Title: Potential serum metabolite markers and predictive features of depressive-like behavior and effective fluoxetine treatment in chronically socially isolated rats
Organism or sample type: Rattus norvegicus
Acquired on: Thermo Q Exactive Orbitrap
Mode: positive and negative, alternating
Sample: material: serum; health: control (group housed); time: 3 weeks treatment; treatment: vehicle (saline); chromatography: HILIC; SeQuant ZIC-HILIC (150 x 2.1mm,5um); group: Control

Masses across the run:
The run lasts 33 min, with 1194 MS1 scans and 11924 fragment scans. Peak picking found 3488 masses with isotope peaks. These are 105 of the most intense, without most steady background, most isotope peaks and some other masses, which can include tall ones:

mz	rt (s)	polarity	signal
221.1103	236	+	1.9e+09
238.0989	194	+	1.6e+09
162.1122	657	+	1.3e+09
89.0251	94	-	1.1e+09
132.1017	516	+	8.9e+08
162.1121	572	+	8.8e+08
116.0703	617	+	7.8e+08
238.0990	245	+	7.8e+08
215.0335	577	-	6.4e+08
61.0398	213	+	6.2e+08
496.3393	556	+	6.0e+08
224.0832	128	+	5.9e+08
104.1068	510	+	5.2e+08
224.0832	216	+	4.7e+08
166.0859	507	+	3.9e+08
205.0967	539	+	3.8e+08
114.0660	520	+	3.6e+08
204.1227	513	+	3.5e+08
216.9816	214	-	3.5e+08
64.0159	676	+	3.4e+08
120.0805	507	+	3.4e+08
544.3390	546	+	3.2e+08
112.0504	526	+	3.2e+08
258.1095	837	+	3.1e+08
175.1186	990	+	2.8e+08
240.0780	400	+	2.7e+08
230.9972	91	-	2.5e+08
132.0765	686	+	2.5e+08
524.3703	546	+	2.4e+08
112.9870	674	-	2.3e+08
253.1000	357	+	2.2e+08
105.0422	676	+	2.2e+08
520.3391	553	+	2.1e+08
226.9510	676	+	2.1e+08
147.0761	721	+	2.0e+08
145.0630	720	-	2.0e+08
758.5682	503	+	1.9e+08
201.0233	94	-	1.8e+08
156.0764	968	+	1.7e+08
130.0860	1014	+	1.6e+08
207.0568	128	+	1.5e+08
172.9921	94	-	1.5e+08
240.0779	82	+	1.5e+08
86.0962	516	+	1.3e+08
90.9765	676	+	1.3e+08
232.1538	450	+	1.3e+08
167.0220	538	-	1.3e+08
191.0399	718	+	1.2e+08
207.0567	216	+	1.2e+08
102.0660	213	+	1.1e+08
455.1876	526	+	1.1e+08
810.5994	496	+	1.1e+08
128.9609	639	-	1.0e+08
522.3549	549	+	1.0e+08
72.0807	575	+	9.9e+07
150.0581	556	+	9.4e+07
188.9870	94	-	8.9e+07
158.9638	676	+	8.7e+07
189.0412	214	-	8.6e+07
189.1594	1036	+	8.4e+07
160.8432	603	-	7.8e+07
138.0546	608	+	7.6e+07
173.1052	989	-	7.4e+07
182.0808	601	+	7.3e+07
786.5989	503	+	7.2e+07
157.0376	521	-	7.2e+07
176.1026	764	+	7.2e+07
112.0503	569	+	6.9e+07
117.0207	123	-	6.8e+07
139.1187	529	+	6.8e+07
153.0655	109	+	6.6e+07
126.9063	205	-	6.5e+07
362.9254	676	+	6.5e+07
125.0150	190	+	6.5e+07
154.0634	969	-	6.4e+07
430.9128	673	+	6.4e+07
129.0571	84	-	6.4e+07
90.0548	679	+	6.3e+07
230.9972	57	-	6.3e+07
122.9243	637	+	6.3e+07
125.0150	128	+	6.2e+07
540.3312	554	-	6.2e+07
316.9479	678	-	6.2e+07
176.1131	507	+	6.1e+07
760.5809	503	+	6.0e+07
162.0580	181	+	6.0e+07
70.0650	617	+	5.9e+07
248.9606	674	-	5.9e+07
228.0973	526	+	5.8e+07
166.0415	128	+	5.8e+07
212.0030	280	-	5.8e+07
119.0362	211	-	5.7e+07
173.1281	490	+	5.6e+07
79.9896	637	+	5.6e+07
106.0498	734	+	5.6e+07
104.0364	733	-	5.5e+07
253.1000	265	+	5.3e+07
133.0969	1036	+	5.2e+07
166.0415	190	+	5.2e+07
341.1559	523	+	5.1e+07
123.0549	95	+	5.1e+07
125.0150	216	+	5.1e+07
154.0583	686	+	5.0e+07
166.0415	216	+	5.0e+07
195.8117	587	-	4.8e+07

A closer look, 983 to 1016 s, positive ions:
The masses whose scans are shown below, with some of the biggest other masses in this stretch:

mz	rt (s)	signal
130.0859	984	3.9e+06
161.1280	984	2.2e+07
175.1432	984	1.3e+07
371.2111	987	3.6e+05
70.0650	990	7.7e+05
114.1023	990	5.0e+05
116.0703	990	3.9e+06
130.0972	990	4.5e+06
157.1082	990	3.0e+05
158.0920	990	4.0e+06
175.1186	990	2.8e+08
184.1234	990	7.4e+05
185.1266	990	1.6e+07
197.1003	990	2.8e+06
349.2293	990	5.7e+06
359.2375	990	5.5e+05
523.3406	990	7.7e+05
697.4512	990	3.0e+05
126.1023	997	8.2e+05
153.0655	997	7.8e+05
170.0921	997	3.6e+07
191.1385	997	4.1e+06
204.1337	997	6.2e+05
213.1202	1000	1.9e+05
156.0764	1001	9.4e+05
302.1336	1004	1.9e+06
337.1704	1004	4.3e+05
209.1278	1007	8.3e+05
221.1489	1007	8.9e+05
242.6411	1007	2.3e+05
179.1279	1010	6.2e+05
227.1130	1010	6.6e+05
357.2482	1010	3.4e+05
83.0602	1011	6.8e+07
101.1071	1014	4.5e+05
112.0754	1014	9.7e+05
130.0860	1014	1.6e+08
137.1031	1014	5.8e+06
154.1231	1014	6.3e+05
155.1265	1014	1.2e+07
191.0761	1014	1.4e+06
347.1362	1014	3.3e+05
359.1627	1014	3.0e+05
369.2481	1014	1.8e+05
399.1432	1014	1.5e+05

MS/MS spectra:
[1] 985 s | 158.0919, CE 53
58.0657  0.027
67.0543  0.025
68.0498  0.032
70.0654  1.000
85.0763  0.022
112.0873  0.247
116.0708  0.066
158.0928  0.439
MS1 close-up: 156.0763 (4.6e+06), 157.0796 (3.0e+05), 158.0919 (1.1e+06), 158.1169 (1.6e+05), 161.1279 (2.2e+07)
C6H12N3O2+; most likely C6H11N3O2 as [M+H]+. No structure assigned.
Peak assignments:
- 70.0654 C4H8N+ loss of C2H4N2O2
- 112.0873 C5H10N3+ loss of CH2O2
- 116.0708 C5H10NO2+ loss of CH2N2
- 158.0928 precursor
Candidates for C6H11N3O2 [M+H]+, with the chance of each:
- 0.30 2-amino-5-(cyanoamino)pentanoic acid, N#CNCCCC(N)C(=O)O
- 0.23 NC1=NCCCC(C(=O)O)N1
- 0.04 2-amino-2-(propyliminomethylimino)acetic acid, CCCN=CN=C(N)C(=O)O
- 0.43 other

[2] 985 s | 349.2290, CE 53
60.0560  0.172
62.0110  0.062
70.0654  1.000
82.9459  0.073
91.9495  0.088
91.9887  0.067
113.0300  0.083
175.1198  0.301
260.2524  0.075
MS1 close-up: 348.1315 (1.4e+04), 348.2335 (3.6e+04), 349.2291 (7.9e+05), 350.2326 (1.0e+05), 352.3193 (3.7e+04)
Composition C12H29N8O4+; not identified further. Class: Carboxylic acids and derivatives.
Peak assignments:
- 70.0654 C4H8N+
- 175.1198 C6H15N4O2+

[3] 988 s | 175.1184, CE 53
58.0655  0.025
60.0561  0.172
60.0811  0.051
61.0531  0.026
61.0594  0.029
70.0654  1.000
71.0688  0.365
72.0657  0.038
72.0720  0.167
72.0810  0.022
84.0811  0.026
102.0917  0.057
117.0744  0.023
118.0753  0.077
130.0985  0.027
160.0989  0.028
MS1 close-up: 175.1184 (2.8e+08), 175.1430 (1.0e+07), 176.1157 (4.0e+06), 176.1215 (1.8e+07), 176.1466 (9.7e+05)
[M+H]+ of C6H14N4O2; best candidate, uncertain: Arginine, NC(N)=NCCCC(N)C(=O)O.
Peak assignments:
- 60.0811 C3H10N+
- 70.0654 C4H8N+
- 102.0917 C5H12NO+ loss of CH3N3O
Candidates for C6H14N4O2 [M+H]+, with the chance of each:
- 0.55 Arginine, NC(N)=NCCCC(N)C(=O)O
- 0.45 other

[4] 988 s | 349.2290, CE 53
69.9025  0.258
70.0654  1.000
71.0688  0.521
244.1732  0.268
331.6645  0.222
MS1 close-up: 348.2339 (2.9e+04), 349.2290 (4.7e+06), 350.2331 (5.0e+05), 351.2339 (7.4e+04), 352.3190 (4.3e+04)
Appears at about the same time as scan 3, and the two masses fit one molecule, C6H14N4O2, as [M+H]+ there and [2M+H]+ here. So this ion is probably C12H29N8O4+.

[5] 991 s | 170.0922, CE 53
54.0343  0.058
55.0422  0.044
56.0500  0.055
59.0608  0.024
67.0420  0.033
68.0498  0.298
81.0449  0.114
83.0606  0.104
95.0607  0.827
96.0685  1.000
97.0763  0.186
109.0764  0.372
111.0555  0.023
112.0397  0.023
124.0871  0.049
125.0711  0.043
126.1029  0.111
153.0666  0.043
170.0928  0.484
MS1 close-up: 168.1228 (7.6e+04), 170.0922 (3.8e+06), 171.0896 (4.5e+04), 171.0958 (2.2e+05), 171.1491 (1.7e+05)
Neutral formula C7H11N3O2 ([M+H]+); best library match 3-methylhistidine, SMILES Cn1cncc1CC(N)C(=O)O. Ambiguous: 1-Methyl-L-histidine (Cn1cnc(CC(N)C(=O)O)c1) fits too.
Peak assignments:
- 54.0343 C3H4N+
- 56.0500 C3H6N+
- 68.0498 C4H6N+
- 81.0449 C4H5N2+ loss of C3H7NO2
- 83.0606 C4H7N2+ loss of C3H5NO2
- 95.0607 C5H7N2+ loss of C2H5NO2
- 97.0763 C5H9N2+ loss of C2H3NO2
- 109.0764 C6H9N2+ loss of CH3NO2
- 125.0711 C6H9N2O+ loss of CH3NO
- 126.1029 C6H12N3+ loss of CO2
- 153.0666 C7H9N2O2+ loss of NH3
- 170.0928 precursor

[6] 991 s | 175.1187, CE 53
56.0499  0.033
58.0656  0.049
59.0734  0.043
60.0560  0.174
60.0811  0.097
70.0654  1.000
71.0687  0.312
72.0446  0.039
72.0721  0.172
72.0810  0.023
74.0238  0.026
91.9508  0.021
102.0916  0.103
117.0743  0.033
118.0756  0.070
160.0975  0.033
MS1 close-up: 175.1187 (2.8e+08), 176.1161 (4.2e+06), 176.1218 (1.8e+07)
[M+H]+ of C6H14N4O2; best candidate, uncertain: Arginine, NC(N)=NCCCC(N)C(=O)O. Class: Carboxylic acids and derivatives.
Peak assignments:
- 58.0656 C3H8N+
- 60.0811 C3H10N+
- 70.0654 C4H8N+
- 102.0916 C5H12NO+ loss of CH3N3O
Candidates for C6H14N4O2 [M+H]+, with the chance of each:
- 0.54 Arginine, NC(N)=NCCCC(N)C(=O)O
- 0.46 other

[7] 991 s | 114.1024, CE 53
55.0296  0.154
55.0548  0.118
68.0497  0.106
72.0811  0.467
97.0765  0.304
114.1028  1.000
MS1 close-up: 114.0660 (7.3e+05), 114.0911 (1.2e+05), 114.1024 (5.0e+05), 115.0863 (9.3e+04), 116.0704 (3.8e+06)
C5H12N3+; most likely C5H11N3 as [M+H]+. No structure assigned.
Peak assignments:
- 55.0296 C2H3N2+ loss of C3H9N
- 55.0548 C4H7+ loss of CH5N3
- 68.0497 C4H6N+ loss of CH6N2
- 72.0811 C4H10N+ loss of CH2N2
- 97.0765 C5H9N2+ loss of NH3
- 114.1028 precursor
Candidates for C5H11N3 [M+H]+, with the chance of each:
- 0.05 2-but-3-enylguanidine, C=CCCN=C(N)N
- 0.05 pyrrolidine-1-carboximidamide, N=C(N)N1CCCC1
- 0.03 4,5,6,7-tetrahydro-1H-1,3-diazepin-2-amine, NC1=NCCCCN1
- 0.87 other

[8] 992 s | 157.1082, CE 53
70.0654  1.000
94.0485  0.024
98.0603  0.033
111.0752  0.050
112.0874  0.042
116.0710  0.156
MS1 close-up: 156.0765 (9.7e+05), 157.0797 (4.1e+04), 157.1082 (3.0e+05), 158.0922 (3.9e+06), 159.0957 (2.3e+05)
Composition C6H13N4O+; not identified further. Class: Carboxylic acids and derivatives.
Peak assignments:
- 70.0654 C4H8N+ loss of C2H5N3O
- 112.0874 C5H10N3+ loss of CH3NO

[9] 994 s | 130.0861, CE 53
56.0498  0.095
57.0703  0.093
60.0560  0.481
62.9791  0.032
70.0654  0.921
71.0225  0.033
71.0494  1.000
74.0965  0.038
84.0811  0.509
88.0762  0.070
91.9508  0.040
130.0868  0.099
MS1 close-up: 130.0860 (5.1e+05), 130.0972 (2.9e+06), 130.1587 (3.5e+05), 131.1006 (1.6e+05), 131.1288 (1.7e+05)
C6H12NO2+; most likely C6H11NO2 as [M+H]+. No structure assigned. The spectrum may be mixed.
Peak assignments:
- 56.0498 C3H6N+ loss of C3H6O2
- 57.0703 C4H9+ loss of C2H3NO2
- 70.0654 C4H8N+ loss of C2H4O2
- 71.0494 C4H7O+ loss of C2H5NO
- 84.0811 C5H10N+ loss of CH2O2
- 88.0762 C4H10NO+ loss of C2H2O
- 130.0868 precursor
Candidates for C6H11NO2 [M+H]+, with the chance of each:
- 0.14 4-Acetamidobutanal, CC(=O)NCCCC=O
- 0.04 Pipecolic acid, O=C(O)C1CCCCN1
- 0.82 other

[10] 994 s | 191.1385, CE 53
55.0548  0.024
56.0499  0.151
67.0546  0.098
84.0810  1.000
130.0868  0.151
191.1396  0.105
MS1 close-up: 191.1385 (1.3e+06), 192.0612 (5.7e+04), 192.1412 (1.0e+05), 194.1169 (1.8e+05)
C8H19N2O3+; most likely C8H18N2O3 as [M+H]+. No structure assigned. Class: Carboxylic acids and derivatives.
Peak assignments:
- 56.0499 C3H6N+
- 67.0546 C5H7+
- 84.0810 C5H10N+
- 130.0868 C6H12NO2+ loss of C2H7NO
- 191.1396 precursor
Candidates for C8H18N2O3 [M+H]+, with the chance of each:
- 0.23 2-amino-6-(2-hydroxyethylamino)hexanoic acid, NC(CCCCNCCO)C(=O)O
- 0.03 C[N+](C)([O-])CCCCC(N)C(=O)O (in silico)
- 0.74 other

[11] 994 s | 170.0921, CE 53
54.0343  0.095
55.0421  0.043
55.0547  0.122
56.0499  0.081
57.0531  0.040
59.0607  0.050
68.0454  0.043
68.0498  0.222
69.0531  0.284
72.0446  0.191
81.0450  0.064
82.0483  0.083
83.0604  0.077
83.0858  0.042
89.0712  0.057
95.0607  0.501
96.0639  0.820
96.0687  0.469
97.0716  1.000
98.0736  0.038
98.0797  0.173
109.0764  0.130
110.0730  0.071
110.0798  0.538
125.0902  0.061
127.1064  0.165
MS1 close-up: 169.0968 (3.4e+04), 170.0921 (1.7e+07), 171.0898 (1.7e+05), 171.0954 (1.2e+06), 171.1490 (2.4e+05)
C7H12N3O2+; most likely C7H11N3O2 as [M+H]+. No structure assigned. Some main peaks are unassigned, so the spectrum may be mixed.

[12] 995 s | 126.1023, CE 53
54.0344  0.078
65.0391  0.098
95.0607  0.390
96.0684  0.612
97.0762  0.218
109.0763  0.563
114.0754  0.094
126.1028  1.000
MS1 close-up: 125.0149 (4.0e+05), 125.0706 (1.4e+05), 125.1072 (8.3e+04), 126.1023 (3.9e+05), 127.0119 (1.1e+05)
Comes out with scan 5, which has this ion among its fragments, so it may be a piece formed before the scan. Going by this scan only: Level 2: 3-methylhistamine | C6H11N3 | [M+H]+ | Cn1cncc1CCN.
Peak assignments:
- 54.0344 C3H4N+ loss of C3H8N2
- 95.0607 C5H7N2+ loss of CH5N
- 97.0762 C5H9N2+ loss of CH3N
- 109.0763 C6H9N2+ loss of NH3
- 126.1028 precursor

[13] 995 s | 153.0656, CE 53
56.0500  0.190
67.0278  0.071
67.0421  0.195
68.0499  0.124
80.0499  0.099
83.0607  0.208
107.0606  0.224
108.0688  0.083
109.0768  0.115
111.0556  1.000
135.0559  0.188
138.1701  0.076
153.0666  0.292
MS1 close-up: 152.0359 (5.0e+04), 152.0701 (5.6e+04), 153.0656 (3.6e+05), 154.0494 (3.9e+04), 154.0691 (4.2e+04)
Elutes with scan 5, and the two masses fit one molecule, C7H11N3O2, as [M+H]+ there and [M+H-NH3]+ here. The ion is then C7H9N2O2+.
Peak assignments:
- 56.0500 C3H6N+ loss of C4H3NO2
- 68.0499 C4H6N+ loss of C3H3NO2
- 80.0499 C5H6N+ loss of C2H3NO2
- 83.0607 C4H7N2+ loss of C3H2O2
- 107.0606 C6H7N2+ loss of CH2O2
- 109.0768 C6H9N2+ loss of CO2
- 111.0556 C5H7N2O+ loss of C2H2O
- 135.0559 C7H7N2O+ loss of H2O
- 153.0666 precursor

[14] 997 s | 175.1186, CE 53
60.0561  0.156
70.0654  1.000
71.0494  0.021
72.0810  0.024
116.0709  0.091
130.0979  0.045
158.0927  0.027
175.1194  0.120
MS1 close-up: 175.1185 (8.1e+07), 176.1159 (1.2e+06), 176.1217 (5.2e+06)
[M+H]+, C6H14N4O2, N=C(N)NCCCC(N)C(=O)O, Arginine [level 2].
Peak assignments:
- 70.0654 C4H8N+
- 71.0494 C4H7O+
- 72.0810 C4H10N+
- 116.0709 C5H10NO2+ loss of CH5N3
- 130.0979 C5H12N3O+ loss of CH3NO
- 175.1194 precursor

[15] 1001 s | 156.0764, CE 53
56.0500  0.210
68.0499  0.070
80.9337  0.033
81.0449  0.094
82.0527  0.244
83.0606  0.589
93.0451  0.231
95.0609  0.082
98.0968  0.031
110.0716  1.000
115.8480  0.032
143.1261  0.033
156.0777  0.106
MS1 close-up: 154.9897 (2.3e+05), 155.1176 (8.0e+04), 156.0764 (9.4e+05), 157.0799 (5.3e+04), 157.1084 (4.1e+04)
histidine, C6H9N3O2, [M+H]+, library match (level 2). SMILES NC(Cc1cnc[nH]1)C(=O)O Isomers are not excluded.
Peak assignments:
- 56.0500 C3H6N+
- 68.0499 C4H6N+ loss of C2H4N2O2
- 81.0449 C4H5N2+ loss of C2H5NO2
- 83.0606 C4H7N2+ loss of C2H3NO2
- 93.0451 C5H5N2+ loss of CH5NO2
- 95.0609 C5H7N2+ loss of CH3NO2
- 110.0716 C5H8N3+ histidine immonium
- 156.0777 precursor

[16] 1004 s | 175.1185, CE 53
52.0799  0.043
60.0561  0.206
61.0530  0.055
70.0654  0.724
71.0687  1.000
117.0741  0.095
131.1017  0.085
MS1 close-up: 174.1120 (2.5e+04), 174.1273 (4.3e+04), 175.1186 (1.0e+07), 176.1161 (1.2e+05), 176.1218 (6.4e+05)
Composition C6H15N4O2+; not identified further. Some main peaks are unassigned, so the spectrum may be mixed.

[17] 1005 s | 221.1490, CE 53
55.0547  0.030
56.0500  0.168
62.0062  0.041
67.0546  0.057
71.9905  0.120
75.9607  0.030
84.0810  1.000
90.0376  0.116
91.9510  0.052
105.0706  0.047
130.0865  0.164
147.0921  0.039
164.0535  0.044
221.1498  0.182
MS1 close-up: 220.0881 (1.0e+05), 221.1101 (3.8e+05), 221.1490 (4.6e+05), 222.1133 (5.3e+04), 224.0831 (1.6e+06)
C9H21N2O4+; most likely C9H20N2O4 as [M+H]+. No structure assigned.
Peak assignments:
- 56.0500 C3H6N+
- 67.0546 C5H7+
- 84.0810 C5H10N+
- 105.0706 C8H9+
- 130.0865 C6H12NO2+ loss of C3H9NO2
- 221.1498 precursor
Candidates for C9H20N2O4 [M+H]+, with the chance of each:
- 0.30 CC(NCCCCC(N)C(=O)O)C(O)O
- 0.11 CC(NC(CCCCN)C(=O)O)C(O)O
- 0.04 2-amino-6-(2,3-dihydroxypropylamino)hexanoic acid, NC(CCCCNCC(O)CO)C(=O)O
- 0.03 6-amino-2-(2,3-dihydroxypropylamino)hexanoic acid, NCCCCC(NCC(O)CO)C(=O)O
- 0.52 other

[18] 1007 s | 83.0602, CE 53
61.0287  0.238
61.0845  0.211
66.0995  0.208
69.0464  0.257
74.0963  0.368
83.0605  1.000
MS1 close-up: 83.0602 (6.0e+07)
Best ion formula, uncertain: C4H7N2+.

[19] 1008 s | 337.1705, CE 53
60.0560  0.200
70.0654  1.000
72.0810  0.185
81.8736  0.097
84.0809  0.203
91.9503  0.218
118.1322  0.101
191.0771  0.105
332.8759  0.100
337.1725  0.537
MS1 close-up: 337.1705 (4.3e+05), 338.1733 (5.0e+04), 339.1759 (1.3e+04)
Tentative formulas, best first: C12H25N4O7+ 0.31. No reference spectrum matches.

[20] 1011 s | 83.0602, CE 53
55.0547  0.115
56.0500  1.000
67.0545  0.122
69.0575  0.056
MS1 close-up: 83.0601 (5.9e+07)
Composition C4H7N2+; not identified further. Possibly formed in the source.
Peak assignments:
- 56.0500 C3H6N+ loss of HCN

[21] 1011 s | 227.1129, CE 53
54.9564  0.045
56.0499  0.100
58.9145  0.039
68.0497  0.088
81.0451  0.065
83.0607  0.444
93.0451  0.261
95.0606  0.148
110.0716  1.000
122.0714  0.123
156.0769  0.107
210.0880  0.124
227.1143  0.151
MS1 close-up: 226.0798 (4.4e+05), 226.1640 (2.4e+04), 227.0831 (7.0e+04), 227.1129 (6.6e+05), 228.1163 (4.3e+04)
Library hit: Carnosine; C9H14N4O3; [M+H]+; NCCC(=O)NC(Cc1cnc[nH]1)C(=O)O. Isomers are not excluded.
Peak assignments:
- 56.0499 C3H6N+
- 68.0497 C4H6N+
- 81.0451 C4H5N2+
- 83.0607 C4H7N2+
- 93.0451 C5H5N2+
- 95.0606 C5H7N2+
- 110.0716 C5H8N3+ histidine immonium
- 122.0714 C6H8N3+
- 227.1143 precursor

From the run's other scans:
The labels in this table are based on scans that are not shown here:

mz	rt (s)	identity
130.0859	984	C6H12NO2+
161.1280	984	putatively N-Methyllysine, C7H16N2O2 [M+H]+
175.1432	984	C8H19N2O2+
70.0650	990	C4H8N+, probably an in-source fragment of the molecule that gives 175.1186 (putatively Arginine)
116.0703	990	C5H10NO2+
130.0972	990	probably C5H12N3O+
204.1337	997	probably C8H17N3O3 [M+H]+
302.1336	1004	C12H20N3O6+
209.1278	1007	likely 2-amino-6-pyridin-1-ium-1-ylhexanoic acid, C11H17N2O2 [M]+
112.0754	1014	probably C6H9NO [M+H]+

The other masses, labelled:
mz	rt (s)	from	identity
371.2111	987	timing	probably [2M+Na]+ of the molecule that gives 175.1186 (putatively Arginine)
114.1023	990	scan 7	probably C5H11N3 [M+H]+
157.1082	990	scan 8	C6H13N4O+
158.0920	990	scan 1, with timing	probably [M+H-NH3]+ of the molecule that gives 175.1186 (putatively Arginine)
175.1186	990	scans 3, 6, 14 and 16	putatively Arginine, C6H14N4O2 [M+H]+
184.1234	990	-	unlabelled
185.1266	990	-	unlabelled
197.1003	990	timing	probably [M+Na]+ of the molecule that gives 175.1186 (putatively Arginine)
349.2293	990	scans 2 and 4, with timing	probably [2M+H]+ of the molecule that gives 175.1186 (putatively Arginine)
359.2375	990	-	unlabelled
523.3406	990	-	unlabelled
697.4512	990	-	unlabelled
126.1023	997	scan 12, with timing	putatively 3-methylhistamine, C6H11N3 [M+H]+, though it may just be an in-source fragment of the molecule that gives 170.0921 (putatively 3-methylhistidine or an isomer)
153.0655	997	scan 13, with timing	probably [M+H-NH3]+ of the molecule that gives 170.0921 (putatively 3-methylhistidine or an isomer)
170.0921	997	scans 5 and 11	putatively 3-methylhistidine or an isomer, C7H11N3O2 [M+H]+
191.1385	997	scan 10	probably C8H18N2O3 [M+H]+
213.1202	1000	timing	probably [M+Na]+ of the molecule that gives 191.1385 (C8H18N2O3)
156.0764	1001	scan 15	putatively histidine, C6H9N3O2 [M+H]+
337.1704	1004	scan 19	unlabelled
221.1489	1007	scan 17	probably C9H20N2O4 [M+H]+
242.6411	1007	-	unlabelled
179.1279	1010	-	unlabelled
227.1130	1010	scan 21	putatively Carnosine, C9H14N4O3 [M+H]+
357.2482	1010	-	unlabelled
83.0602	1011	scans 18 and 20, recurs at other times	tentatively C4H7N2+ (perhaps background, or a peak's tail)
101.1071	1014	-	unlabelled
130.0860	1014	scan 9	probably C6H11NO2 [M+H]+ (the spectrum may be mixed)
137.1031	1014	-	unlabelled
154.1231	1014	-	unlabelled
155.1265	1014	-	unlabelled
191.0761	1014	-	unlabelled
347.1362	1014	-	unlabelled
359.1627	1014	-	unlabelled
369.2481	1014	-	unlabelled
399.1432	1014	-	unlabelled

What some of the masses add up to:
- At 990 s, 6 masses probably come from one molecule, putatively Arginine (C6H14N4O2): 175.1186 [M+H]+, 197.1003 [M+Na]+, 349.2293 [2M+H]+, 371.2111 [2M+Na]+, 158.0920 [M+H-NH3]+ and 70.0650 fragment.
- At 997 s, 2 masses probably come from one molecule, putatively 3-methylhistidine or an isomer (C7H11N3O2): 170.0921 [M+H]+ and 153.0655 [M+H-NH3]+.
- At 997 s, 2 masses probably come from one molecule, C8H18N2O3: 191.1385 [M+H]+ and 213.1202 [M+Na]+.